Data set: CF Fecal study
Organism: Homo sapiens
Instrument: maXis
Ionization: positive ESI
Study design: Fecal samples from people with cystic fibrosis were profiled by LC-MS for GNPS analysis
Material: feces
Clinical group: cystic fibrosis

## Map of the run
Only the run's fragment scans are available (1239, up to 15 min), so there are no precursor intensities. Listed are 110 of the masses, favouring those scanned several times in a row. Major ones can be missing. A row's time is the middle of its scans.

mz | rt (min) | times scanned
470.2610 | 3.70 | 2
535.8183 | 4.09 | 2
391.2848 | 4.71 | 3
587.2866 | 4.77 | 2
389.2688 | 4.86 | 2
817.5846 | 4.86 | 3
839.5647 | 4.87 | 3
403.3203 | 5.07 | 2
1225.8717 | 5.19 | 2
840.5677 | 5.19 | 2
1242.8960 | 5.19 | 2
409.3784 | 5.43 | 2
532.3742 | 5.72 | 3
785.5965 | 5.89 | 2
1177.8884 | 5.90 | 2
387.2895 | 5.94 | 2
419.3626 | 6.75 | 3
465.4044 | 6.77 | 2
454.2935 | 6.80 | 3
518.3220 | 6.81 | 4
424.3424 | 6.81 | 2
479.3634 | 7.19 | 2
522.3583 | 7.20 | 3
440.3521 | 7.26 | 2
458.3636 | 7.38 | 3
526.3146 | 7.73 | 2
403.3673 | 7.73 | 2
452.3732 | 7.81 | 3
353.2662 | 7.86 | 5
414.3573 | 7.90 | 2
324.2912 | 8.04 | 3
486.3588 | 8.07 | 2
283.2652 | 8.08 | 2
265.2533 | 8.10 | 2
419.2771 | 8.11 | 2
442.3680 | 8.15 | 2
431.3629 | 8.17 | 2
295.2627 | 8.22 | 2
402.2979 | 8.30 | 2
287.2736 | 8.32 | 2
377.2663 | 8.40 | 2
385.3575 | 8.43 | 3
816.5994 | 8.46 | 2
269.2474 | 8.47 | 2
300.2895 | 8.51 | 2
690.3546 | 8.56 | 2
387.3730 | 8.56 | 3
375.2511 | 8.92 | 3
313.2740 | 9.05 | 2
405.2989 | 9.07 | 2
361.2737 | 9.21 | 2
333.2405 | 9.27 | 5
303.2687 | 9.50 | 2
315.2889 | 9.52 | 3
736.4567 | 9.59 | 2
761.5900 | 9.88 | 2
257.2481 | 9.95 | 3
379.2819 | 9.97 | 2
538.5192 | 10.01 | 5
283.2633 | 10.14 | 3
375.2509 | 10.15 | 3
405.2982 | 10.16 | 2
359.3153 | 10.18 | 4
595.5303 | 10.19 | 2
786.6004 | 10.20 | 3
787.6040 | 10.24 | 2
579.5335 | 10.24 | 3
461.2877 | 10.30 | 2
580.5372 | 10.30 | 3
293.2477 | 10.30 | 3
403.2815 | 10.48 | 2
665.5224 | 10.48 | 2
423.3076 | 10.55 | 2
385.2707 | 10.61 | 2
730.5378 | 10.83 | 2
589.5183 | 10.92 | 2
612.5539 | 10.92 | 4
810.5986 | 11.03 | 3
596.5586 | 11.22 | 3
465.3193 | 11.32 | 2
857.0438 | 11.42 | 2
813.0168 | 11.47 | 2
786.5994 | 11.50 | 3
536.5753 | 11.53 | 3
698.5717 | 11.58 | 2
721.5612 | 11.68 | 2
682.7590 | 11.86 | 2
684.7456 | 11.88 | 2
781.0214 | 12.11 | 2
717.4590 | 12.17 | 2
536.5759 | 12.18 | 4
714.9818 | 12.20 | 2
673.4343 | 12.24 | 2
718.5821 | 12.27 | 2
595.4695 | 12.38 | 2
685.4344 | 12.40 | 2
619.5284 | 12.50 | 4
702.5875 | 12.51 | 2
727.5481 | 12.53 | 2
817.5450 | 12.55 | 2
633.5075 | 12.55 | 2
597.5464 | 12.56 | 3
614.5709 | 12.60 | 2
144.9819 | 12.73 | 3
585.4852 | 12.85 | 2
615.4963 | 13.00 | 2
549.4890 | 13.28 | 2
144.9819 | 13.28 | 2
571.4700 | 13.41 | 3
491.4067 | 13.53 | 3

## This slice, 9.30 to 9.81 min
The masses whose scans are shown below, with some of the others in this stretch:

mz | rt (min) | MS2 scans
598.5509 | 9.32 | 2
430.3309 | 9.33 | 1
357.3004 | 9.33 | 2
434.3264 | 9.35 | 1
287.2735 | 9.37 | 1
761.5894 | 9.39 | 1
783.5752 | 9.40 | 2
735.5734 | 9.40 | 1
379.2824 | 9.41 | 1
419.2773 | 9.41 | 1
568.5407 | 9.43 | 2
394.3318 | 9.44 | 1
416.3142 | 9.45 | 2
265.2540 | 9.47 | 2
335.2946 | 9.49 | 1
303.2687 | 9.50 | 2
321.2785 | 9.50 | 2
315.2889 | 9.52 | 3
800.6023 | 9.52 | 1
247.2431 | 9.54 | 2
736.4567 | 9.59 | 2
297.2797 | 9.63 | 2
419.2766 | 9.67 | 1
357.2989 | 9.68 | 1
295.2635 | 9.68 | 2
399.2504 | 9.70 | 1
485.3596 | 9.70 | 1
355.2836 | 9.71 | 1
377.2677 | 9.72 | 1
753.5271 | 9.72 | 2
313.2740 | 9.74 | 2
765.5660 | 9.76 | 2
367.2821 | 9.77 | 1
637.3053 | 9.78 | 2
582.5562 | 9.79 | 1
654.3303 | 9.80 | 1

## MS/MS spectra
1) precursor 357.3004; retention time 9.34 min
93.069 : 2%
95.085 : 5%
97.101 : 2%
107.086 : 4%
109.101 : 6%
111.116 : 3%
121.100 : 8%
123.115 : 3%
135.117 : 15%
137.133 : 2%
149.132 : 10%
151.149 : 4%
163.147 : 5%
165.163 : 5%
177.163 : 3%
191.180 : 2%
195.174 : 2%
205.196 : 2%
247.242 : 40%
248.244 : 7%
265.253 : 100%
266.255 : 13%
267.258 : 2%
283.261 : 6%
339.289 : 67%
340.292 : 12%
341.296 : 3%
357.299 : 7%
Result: MG 18:1, C21H40O4, [M+H]+ (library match).
Fragment ions: 357.299 C21H41O4+ (precursor) | 339.289 C21H39O3+ (H2O lost) | 283.261 C18H35O2+ (C3H6O2 lost) | 265.253 C18H33O+ (C3H8O3 lost) | 247.242 C18H31+ | 195.174 C13H23O+ (C8H18O3 lost) | 191.180 C14H23+ | 177.163 C13H21+ | 165.163 C12H21+ (C9H20O4 lost) | 163.147 C12H19+ | 149.132 C11H17+ | 137.133 C10H17+ | 135.117 C10H15+ | 121.100 C9H13+ | 111.116 C8H15+ | 109.101 C8H13+ | 107.086 C8H11+ | 97.101 C7H13+ | 95.085 C7H11+ | 93.069 C7H9+

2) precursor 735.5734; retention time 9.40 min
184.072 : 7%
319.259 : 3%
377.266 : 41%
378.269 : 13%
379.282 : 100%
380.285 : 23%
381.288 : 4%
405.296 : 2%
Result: Elutes with scan 1, and together they fit one molecule, C21H40O4, as [M+H]+ there and [2M+Na]+ here. That would make the ion C42H80NaO8+.

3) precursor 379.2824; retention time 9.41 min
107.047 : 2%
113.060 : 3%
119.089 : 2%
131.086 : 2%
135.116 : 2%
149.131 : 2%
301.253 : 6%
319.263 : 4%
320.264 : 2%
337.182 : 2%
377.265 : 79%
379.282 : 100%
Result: Elutes with scan 1, and together they fit one molecule, C21H40O4, as [M+H]+ there and [M+Na]+ here. So this ion is probably C21H40NaO4+.

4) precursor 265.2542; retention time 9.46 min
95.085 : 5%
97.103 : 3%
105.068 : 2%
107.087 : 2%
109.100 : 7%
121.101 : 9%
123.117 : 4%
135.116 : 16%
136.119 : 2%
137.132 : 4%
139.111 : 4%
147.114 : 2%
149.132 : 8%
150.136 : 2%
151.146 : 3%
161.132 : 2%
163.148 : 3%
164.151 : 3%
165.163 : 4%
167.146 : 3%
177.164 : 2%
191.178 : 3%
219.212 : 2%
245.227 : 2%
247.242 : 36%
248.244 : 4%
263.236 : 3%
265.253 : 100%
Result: Ion formula C18H33O+; adduct and structure open. (p = 1.00).
Fragment ions: 265.253 C18H33O+ (precursor) | 247.242 C18H31+ (H2O lost) | 191.178 C14H23+ (C4H10O lost) | 177.164 C13H21+ (C5H12O lost) | 165.163 C12H21+ (C6H12O lost) | 163.148 C12H19+ (C6H14O lost) | 149.132 C11H17+ (C7H16O lost) | 139.111 C9H15O+ (C9H18 lost) | 137.132 C10H17+ (C8H16O lost) | 135.116 C10H15+ (C8H18O lost) | 123.117 C9H15+ (C9H18O lost) | 121.101 C9H13+ (C9H20O lost) | 109.100 C8H13+ (C10H20O lost) | 95.085 C7H11+ (C11H22O lost)

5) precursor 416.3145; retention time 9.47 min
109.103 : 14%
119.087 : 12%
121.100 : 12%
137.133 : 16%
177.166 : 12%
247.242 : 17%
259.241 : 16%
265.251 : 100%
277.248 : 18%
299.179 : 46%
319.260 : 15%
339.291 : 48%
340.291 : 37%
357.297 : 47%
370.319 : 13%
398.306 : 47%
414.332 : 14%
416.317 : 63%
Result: Best ion formula, uncertain: C26H42NO3+. A better scan would help confirm this. (p = 0.77).
Fragment ions: 416.317 C26H42NO3+ (precursor) | 398.306 C26H40NO2+ (H2O lost) | 265.251 C18H33O+ (C8H9NO2 lost) | 259.241 C19H31+ (C7H11NO3 lost) | 247.242 C18H31+ (C8H11NO3 lost) | 137.133 C10H17+ | 121.100 C9H13+

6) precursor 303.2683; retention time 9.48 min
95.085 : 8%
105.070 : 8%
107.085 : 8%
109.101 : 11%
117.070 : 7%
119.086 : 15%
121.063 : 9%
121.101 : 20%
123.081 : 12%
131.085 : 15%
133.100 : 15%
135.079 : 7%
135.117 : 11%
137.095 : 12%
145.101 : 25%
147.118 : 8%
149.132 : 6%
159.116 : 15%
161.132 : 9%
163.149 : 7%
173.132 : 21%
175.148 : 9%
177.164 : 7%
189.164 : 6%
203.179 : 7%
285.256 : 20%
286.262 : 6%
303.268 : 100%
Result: Ion formula C21H35O+; adduct and structure open. (p = 0.98).
Fragment ions: 303.268 C21H35O+ (precursor) | 285.256 C21H33+ (H2O lost) | 203.179 C15H23+ (C6H12O lost) | 189.164 C14H21+ (C7H14O lost) | 177.164 C13H21+ (C8H14O lost) | 175.148 C13H19+ (C8H16O lost) | 173.132 C13H17+ (C8H18O lost) | 163.149 C12H19+ (C9H16O lost) | 161.132 C12H17+ (C9H18O lost) | 159.116 C12H15+ (C9H20O lost) | 149.132 C11H17+ (C10H18O lost) | 145.101 C11H13+ (C10H22O lost) | 137.095 C9H13O+ (C12H22 lost) | 135.117 C10H15+ (C11H20O lost) | 133.100 C10H13+ (C11H22O lost) | 131.085 C10H11+ (C11H24O lost) | 123.081 C8H11O+ (C13H24 lost) | 121.101 C9H13+ (C12H22O lost) | 119.086 C9H11+ (C12H24O lost) | 117.070 C9H9+ (C12H26O lost) | 109.101 C8H13+ (C13H22O lost) | 107.085 C8H11+ (C13H24O lost) | 105.070 C8H9+ (C13H26O lost) | 95.085 C7H11+

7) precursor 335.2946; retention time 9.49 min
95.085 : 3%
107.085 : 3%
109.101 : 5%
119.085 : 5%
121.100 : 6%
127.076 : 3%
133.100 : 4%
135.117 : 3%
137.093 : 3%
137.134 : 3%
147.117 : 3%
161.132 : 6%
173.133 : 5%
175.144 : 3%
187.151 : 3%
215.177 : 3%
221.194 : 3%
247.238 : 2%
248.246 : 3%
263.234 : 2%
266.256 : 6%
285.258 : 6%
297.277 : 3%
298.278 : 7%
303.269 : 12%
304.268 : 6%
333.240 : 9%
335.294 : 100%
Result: Best ion formula, uncertain: C22H39O2+.

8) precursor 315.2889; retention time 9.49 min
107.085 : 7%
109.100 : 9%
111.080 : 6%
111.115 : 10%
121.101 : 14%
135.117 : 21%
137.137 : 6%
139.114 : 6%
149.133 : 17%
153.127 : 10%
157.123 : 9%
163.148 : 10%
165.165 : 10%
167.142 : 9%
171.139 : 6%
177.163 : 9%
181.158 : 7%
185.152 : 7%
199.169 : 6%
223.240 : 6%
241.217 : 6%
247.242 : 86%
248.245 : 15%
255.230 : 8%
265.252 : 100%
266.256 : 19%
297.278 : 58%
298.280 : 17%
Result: Likely formula C19H38O3 ([M+H]+, ion C19H39O3+). (p = 0.99).
Chance of each structure for C19H38O3 [M+H]+: methyl 10-hydroxyoctadecanoate, CCCCCCCCC(O)CCCCCCCCC(=O)OC, p=0.15 | methyl 11-hydroxyoctadecanoate, CCCCCCCC(O)CCCCCCCCCC(=O)OC, p=0.11 | Methyl 12-hydroxyoctadecanoate, CCCCCCC(O)CCCCCCCCCCC(=O)OC, p=0.09 | methyl 13-hydroxyoctadecanoate, CCCCCC(O)CCCCCCCCCCCC(=O)OC, p=0.09 | methyl (9R)-9-hydroxyoctadecanoate, CCCCCCCCCC(O)CCCCCCCC(=O)OC, p=0.09 | none of these, p=0.47
Fragment ions: 297.278 C19H37O2+ (H2O lost) | 265.252 C18H33O+ | 247.242 C18H31+ | 241.217 C15H29O2+ (C4H10O lost) | 199.169 C12H23O2+ (C7H16O lost) | 171.139 C10H19O2+ (C9H20O lost) | 167.142 C11H19O+ | 163.148 C12H19+ | 157.123 C9H17O2+ (C10H22O lost) | 153.127 C10H17O+ | 149.133 C11H17+ | 135.117 C10H15+ | 121.101 C9H13+ | 111.080 C7H11O+ | 109.100 C8H13+ | 107.085 C8H11+

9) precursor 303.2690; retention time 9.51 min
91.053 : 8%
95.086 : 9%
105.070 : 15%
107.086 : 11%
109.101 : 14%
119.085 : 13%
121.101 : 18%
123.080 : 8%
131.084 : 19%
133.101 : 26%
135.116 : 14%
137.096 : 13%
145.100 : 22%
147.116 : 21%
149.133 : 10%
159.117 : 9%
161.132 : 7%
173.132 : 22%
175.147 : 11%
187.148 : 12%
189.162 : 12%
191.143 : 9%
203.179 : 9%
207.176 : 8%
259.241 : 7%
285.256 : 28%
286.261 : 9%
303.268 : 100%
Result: Ion formula C21H35O+; adduct and structure open. (p = 0.99).
Fragment ions: 303.268 C21H35O+ (precursor) | 285.256 C21H33+ (H2O lost) | 259.241 C19H31+ (C2H4O lost) | 203.179 C15H23+ (C6H12O lost) | 191.143 C13H19O+ (C8H16 lost) | 189.162 C14H21+ (C7H14O lost) | 187.148 C14H19+ (C7H16O lost) | 175.147 C13H19+ (C8H16O lost) | 173.132 C13H17+ (C8H18O lost) | 161.132 C12H17+ (C9H18O lost) | 159.117 C12H15+ (C9H20O lost) | 149.133 C11H17+ (C10H18O lost) | 147.116 C11H15+ (C10H20O lost) | 137.096 C9H13O+ (C12H22 lost) | 135.116 C10H15+ (C11H20O lost) | 133.101 C10H13+ (C11H22O lost) | 131.084 C10H11+ (C11H24O lost) | 123.080 C8H11O+ (C13H24 lost) | 121.101 C9H13+ (C12H22O lost) | 119.085 C9H11+ (C12H24O lost) | 109.101 C8H13+ (C13H22O lost) | 107.086 C8H11+ (C13H24O lost) | 105.070 C8H9+ (C13H26O lost) | 95.086 C7H11+ | 91.053 C7H7+

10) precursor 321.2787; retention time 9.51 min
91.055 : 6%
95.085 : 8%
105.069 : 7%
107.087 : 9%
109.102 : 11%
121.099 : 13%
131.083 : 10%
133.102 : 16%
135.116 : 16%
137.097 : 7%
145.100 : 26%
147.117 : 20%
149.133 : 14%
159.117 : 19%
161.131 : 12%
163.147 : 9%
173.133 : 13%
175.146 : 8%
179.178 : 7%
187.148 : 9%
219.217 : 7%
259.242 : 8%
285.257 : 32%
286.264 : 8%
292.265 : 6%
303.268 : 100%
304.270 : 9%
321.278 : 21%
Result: A weak lead: FA 21:3, C21H36O2, [M+H]+. (p = 0.57).
Fragment ions: 321.278 C21H37O2+ (precursor) | 303.268 C21H35O+ (H2O lost) | 285.257 C21H33+ (2 H2O lost) | 259.242 C19H31+ (C2H6O2 lost) | 179.178 C13H23+ (C8H14O2 lost) | 173.133 C13H17+ | 163.147 C12H19+ (C9H18O2 lost) | 159.117 C12H15+ | 149.133 C11H17+ (C10H20O2 lost) | 147.117 C11H15+ (C10H22O2 lost) | 135.116 C10H15+ (C11H22O2 lost) | 133.102 C10H13+ (C11H24O2 lost) | 109.102 C8H13+ | 105.069 C8H9+ | 95.085 C7H11+ | 91.055 C7H7+

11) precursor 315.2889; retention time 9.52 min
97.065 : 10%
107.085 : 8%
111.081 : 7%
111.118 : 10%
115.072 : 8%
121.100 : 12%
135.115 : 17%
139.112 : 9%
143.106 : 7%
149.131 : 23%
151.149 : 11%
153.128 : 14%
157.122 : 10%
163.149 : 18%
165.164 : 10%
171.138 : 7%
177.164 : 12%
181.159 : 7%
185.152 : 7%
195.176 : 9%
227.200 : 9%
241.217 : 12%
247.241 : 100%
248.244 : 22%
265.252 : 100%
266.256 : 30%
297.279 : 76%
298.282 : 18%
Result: Likely formula C19H38O3 ([M+H]+, ion C19H39O3+). (p = 0.99).
Chance of each structure for C19H38O3 [M+H]+: methyl 10-hydroxyoctadecanoate, CCCCCCCCC(O)CCCCCCCCC(=O)OC, p=0.15 | methyl 11-hydroxyoctadecanoate, CCCCCCCC(O)CCCCCCCCCC(=O)OC, p=0.11 | Methyl 12-hydroxyoctadecanoate, CCCCCCC(O)CCCCCCCCCCC(=O)OC, p=0.09 | methyl 13-hydroxyoctadecanoate, CCCCCC(O)CCCCCCCCCCCC(=O)OC, p=0.09 | methyl (9R)-9-hydroxyoctadecanoate, CCCCCCCCCC(O)CCCCCCCC(=O)OC, p=0.09 | none of these, p=0.47
Fragment ions: 297.279 C19H37O2+ (H2O lost) | 265.252 C18H33O+ | 247.241 C18H31+ | 241.217 C15H29O2+ (C4H10O lost) | 227.200 C14H27O2+ (C5H12O lost) | 171.138 C10H19O2+ (C9H20O lost) | 165.164 C12H21+ | 163.149 C12H19+ | 157.122 C9H17O2+ (C10H22O lost) | 153.128 C10H17O+ | 151.149 C11H19+ | 149.131 C11H17+ | 143.106 C8H15O2+ (C11H24O lost) | 139.112 C9H15O+ | 121.100 C9H13+ | 111.081 C7H11O+ | 107.085 C8H11+ | 97.065 C6H9O+

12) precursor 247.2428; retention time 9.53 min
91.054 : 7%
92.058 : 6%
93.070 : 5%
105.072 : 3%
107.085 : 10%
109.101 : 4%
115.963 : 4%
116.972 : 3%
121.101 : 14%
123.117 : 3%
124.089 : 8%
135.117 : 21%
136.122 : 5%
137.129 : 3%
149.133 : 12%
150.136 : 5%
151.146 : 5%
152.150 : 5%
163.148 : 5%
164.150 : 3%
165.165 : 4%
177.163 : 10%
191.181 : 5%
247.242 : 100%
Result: Ion formula C18H31+; adduct and structure open. (p = 1.00).
Fragment ions: 247.242 C18H31+ (precursor) | 177.163 C13H21+ (C5H10 lost) | 163.148 C12H19+ (C6H12 lost) | 135.117 C10H15+ (C8H16 lost) | 123.117 C9H15+ (C9H16 lost) | 121.101 C9H13+ (C9H18 lost) | 109.101 C8H13+ (C10H18 lost) | 107.085 C8H11+ (C10H20 lost) | 93.070 C7H9+ (C11H22 lost) | 91.054 C7H7+ (C11H24 lost)

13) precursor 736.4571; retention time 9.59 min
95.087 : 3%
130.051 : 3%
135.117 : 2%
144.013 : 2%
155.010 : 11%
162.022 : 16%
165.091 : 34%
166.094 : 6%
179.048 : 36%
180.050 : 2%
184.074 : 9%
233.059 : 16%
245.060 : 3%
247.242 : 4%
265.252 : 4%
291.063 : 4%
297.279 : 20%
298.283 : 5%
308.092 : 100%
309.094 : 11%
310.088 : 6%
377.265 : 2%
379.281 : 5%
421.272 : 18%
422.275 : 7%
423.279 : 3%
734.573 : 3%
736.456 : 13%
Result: Likely formula C39H65N3O8S ([M+H]+, ion C39H66N3O8S+). (p = 0.86).
Fragment ions: 736.456 C39H66N3O8S+ (precursor) | 379.281 C18H39N2O6+ | 310.088 C18H16NO2S+ | 297.279 C19H37O2+ | 265.252 C18H33O+ | 165.091 C10H13O2+ | 162.022 C5H8NO3S+

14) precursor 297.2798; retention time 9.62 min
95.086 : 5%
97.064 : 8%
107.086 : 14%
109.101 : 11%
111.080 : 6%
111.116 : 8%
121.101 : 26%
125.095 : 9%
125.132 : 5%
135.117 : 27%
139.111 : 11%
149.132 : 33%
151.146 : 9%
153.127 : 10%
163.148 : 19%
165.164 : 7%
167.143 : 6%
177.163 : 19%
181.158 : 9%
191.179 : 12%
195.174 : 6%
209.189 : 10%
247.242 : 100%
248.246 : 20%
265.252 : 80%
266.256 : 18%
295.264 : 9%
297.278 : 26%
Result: Likely formula C19H36O2 ([M+H]+, ion C19H37O2+). (p = 0.96). Likely class: Fatty Acyls.
Fragment ions: 297.278 C19H37O2+ (precursor) | 265.252 C18H33O+ (CH4O lost) | 247.242 C18H31+ | 209.189 C14H25O+ (C5H12O lost) | 195.174 C13H23O+ (C6H14O lost) | 181.158 C12H21O+ (C7H16O lost) | 167.143 C11H19O+ (C8H18O lost) | 165.164 C12H21+ (C7H16O2 lost) | 163.148 C12H19+ | 153.127 C10H17O+ (C9H20O lost) | 149.132 C11H17+ | 139.111 C9H15O+ (C10H22O lost) | 135.117 C10H15+ | 125.132 C9H17+ (C10H20O2 lost) | 125.095 C8H13O+ (C11H24O lost) | 121.101 C9H13+ | 111.116 C8H15+ (C11H22O2 lost) | 111.080 C7H11O+ (C12H26O lost) | 109.101 C8H13+ (C11H24O2 lost) | 107.086 C8H11+ | 97.064 C6H9O+ | 95.086 C7H11+

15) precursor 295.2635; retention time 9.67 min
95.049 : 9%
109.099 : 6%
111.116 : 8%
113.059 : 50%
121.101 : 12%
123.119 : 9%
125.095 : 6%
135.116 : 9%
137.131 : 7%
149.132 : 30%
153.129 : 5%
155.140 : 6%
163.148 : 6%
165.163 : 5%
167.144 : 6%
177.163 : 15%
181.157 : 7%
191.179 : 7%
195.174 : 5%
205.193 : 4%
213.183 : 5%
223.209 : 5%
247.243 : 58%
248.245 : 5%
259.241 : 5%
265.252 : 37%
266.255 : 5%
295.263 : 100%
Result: Ion formula C19H35O2+; adduct and structure open. (p = 0.99).
Fragment ions: 295.263 C19H35O2+ (precursor) | 265.252 C18H33O+ (CH2O lost) | 259.241 C19H31+ (2 H2O lost) | 247.243 C18H31+ (CH4O2 lost) | 195.174 C13H23O+ (C6H12O lost) | 191.179 C14H23+ (C5H12O2 lost) | 177.163 C13H21+ (C6H14O2 lost) | 165.163 C12H21+ (C7H14O2 lost) | 163.148 C12H19+ (C7H16O2 lost) | 149.132 C11H17+ (C8H18O2 lost) | 137.131 C10H17+ (C9H18O2 lost) | 135.116 C10H15+ (C9H20O2 lost) | 125.095 C8H13O+ (C11H22O lost) | 121.101 C9H13+ (C10H22O2 lost) | 113.059 C6H9O2+ (C13H26 lost) | 111.116 C8H15+ (C11H20O2 lost) | 95.049 C6H7O+

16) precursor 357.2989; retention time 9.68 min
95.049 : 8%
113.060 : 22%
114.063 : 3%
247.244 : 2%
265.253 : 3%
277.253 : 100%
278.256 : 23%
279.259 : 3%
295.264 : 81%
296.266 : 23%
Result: Best ion formula, uncertain: C21H41O4+. (p = 0.67).
Fragment ions: 295.264 C19H35O2+ (C2H6O2 lost) | 277.253 C19H33O+ | 113.060 C6H9O2+ | 95.049 C6H7O+

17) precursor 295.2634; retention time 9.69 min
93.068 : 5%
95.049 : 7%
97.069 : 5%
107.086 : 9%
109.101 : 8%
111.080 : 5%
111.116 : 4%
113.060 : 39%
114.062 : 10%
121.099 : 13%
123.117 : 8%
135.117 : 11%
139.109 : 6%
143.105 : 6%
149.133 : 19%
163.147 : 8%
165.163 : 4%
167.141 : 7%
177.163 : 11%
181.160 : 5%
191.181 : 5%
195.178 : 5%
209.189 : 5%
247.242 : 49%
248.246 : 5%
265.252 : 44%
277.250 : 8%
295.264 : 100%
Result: Ion formula C19H35O2+; adduct and structure open. (p = 0.99).
Fragment ions: 295.264 C19H35O2+ (precursor) | 265.252 C18H33O+ (CH2O lost) | 247.242 C18H31+ (CH4O2 lost) | 209.189 C14H25O+ (C5H10O lost) | 177.163 C13H21+ (C6H14O2 lost) | 165.163 C12H21+ (C7H14O2 lost) | 163.147 C12H19+ (C7H16O2 lost) | 135.117 C10H15+ (C9H20O2 lost) | 123.117 C9H15+ (C10H20O2 lost) | 113.060 C6H9O2+ (C13H26 lost) | 111.080 C7H11O+ (C12H24O lost) | 109.101 C8H13+ (C11H22O2 lost) | 107.086 C8H11+ (C11H24O2 lost) | 95.049 C6H7O+

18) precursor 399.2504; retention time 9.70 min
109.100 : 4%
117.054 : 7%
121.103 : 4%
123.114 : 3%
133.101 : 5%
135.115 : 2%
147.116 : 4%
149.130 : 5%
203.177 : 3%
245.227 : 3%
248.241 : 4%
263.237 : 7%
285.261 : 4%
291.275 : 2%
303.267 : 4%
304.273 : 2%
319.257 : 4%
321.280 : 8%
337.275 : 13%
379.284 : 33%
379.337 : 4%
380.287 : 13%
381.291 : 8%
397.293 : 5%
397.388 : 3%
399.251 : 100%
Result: Best ion formula, uncertain: C23H36NaO4+. This ion alone may not settle the call.

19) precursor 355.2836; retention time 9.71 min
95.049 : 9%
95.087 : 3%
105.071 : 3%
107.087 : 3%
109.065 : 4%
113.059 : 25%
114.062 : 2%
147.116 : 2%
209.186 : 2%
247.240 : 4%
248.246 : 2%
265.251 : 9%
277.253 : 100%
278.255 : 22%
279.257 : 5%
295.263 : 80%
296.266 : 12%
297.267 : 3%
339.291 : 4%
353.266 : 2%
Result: Likely formula C21H38O4 ([M+H]+, ion C21H39O4+). (p = 0.95).
Chance of each structure for C21H38O4 [M+H]+: Persenone B, CCCCCCCCCCCCCC=CC(=O)CC(O)COC(C)=O, p=0.45 | C=CCCCCCCCC(O)C1CC(OC(C)=O)C(CCCCC)O1, p=0.03 | none of these, p=0.52
Fragment ions: 295.263 C19H35O2+ (C2H4O2 lost) | 277.253 C19H33O+ (C2H6O3 lost) | 265.251 C18H33O+ (C3H6O3 lost) | 113.059 C6H9O2+ | 95.049 C6H7O+

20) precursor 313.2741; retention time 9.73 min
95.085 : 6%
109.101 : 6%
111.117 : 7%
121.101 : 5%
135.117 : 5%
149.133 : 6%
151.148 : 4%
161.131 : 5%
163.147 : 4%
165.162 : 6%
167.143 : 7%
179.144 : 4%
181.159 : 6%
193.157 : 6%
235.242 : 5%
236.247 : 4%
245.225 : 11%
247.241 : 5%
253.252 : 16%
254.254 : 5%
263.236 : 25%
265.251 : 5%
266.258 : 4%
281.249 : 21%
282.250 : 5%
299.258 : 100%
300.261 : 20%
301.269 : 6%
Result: Likely formula C19H36O3 ([M+H]+, ion C19H37O3+). (p = 0.91).
Chance of each structure for C19H36O3 [M+H]+: Methyl 10-oxooctadecanoate, CCCCCCCCC(=O)CCCCCCCCC(=O)OC, p=0.44 | none of these, p=0.56
Fragment ions: 299.258 C18H35O3+ (CH2 lost) | 281.249 C18H33O2+ (CH4O lost) | 265.251 C18H33O+ (CH4O2 lost) | 263.236 C18H31O+ | 253.252 C17H33O+ (C2H4O2 lost) | 247.241 C18H31+ | 245.225 C18H29+ | 235.242 C17H31+ (C2H6O3 lost) | 181.159 C12H21O+ (C7H16O2 lost) | 167.143 C11H19O+ (C8H18O2 lost) | 161.131 C12H17+ | 151.148 C11H19+ (C8H18O3 lost) | 149.133 C11H17+ | 135.117 C10H15+ | 121.101 C9H13+ | 111.117 C8H15+ | 109.101 C8H13+ | 95.085 C7H11+

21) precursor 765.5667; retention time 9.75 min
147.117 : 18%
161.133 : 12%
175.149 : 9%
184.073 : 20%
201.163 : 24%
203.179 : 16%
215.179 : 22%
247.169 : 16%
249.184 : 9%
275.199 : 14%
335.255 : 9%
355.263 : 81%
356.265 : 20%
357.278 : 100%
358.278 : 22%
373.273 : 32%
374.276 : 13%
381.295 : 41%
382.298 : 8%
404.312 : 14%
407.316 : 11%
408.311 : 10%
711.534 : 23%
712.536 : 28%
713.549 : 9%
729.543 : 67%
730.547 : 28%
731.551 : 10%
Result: Best ion formula, uncertain: C48H77O7+. (p = 0.72).
Chance of each structure: CC(CCC(=O)O)C1CCC2C3C(O)CC4CC(OC(=O)CCC(C)C5CCC6C7C(O)CC8CC(O)CCC8(C)C7CC(O)C56C)CCC4(C)C3CCC12C as [M+H-H2O]+, p=0.27 | CC(CCC(=O)O)C1CCC2C3C(O)CC4CC(O)(C56CC(O)CCC5(C)C5CCC7(C)C(C(C)CCC(=O)O)CCC7C5C(O)C6)CCC4(C)C3CCC12C as [M+H-H2O]+, p=0.04 | CC(CCC(=O)OC1CCC2(C)C(C1)CC(O)C1C2CC(O)C2(C)C(C(C)CCC(=O)O)CCC12)C1CCC2C3C(O)CC4CC(O)CCC4(C)C3CCC12C as [M+H-H2O]+, p=0.04 | CC(CCC(=O)OC1CCC2(C)C(C1)CC(O)C1C2CCC2(C)C(C(C)CCC(=O)O)CCC12)C1CCC2C3C(O)CC4CC(=O)CCC4(C)C3CCC12C as [M+H]+ (in silico), p=0.04 | none of these, p=0.61
Fragment ions: 729.543 C48H73O5+ (2 H2O lost) | 711.534 C48H71O4+ (3 H2O lost) | 407.316 C25H43O4+ | 373.273 C24H37O3+ | 357.278 C24H37O2+ | 355.263 C24H35O2+ | 275.199 C18H27O2+ | 249.184 C16H25O2+ | 247.169 C16H23O2+ | 215.179 C16H23+ | 203.179 C15H23+ | 201.163 C15H21+ | 175.149 C13H19+ | 147.117 C11H15+

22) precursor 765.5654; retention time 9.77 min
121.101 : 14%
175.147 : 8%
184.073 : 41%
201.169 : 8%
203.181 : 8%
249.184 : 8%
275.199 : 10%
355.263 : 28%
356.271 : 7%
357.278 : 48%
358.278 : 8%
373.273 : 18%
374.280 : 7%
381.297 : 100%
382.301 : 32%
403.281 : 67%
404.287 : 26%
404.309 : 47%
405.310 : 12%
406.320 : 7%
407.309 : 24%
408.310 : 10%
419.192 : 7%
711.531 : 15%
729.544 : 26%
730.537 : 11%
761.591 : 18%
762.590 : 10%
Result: Neutral losses: 2 H2O to 729.544, 3 H2O to 711.531. Small ions: 121.101 C9H13+. No confident formula. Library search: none.

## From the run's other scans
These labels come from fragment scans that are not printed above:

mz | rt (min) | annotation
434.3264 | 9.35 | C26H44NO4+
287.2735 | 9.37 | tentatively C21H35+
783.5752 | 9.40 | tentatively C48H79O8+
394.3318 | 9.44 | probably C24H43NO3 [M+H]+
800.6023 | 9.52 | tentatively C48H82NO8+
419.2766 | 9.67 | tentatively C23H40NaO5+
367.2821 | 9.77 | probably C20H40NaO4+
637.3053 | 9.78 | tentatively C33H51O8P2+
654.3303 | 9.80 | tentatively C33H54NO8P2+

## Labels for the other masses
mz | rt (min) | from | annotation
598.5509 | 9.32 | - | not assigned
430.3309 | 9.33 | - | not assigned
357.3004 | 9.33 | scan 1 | putatively MG 18:1, C21H40O4 [M+H]+
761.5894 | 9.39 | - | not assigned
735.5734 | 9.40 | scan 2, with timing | probably [2M+Na]+ of the molecule that gives 357.3004 (putatively MG 18:1)
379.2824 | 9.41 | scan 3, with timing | probably [M+Na]+ of the molecule that gives 357.3004 (putatively MG 18:1)
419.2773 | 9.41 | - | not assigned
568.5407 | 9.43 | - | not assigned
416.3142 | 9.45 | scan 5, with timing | tentatively C26H42NO3+, though it may just be [M+Na]+ of the molecule that gives 394.3318 (C24H43NO3)
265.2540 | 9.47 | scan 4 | C18H33O+
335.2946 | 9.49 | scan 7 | tentatively C22H39O2+
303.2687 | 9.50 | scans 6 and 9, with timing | probably [M+H-H2O]+ of the molecule that gives 321.2785 (tentatively FA 21:3)
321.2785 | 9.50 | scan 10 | tentatively FA 21:3, C21H36O2 [M+H]+
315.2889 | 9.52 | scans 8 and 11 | probably C19H38O3 [M+H]+
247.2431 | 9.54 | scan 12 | C18H31+
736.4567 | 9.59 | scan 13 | probably C39H65N3O8S [M+H]+
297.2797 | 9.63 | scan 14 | probably C19H36O2 [M+H]+
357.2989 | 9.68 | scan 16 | tentatively C21H41O4+
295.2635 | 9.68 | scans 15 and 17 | C19H35O2+
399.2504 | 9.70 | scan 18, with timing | tentatively C23H36NaO4+, though it may just be [M+2Na-H]+ of the molecule that gives 355.2836 (C21H38O4)
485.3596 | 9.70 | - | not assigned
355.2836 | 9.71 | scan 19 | probably C21H38O4 [M+H]+
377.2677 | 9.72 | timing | probably [M+Na]+ of the molecule that gives 355.2836 (C21H38O4)
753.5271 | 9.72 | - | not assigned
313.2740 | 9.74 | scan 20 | probably C19H36O3 [M+H]+
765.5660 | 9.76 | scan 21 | tentatively C48H77O7+
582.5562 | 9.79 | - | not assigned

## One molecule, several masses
- At 9.33 min, 3 masses probably come from one molecule, putatively MG 18:1 (C21H40O4): 357.3004 [M+H]+, 379.2824 [M+Na]+ and 735.5734 [2M+Na]+.
- At 9.50 min, 2 masses probably come from one molecule, tentatively FA 21:3 (C21H36O2): 321.2785 [M+H]+ and 303.2687 [M+H-H2O]+.
- At 9.71 min, 2 masses probably come from one molecule, C21H38O4: 355.2836 [M+H]+ and 377.2677 [M+Na]+.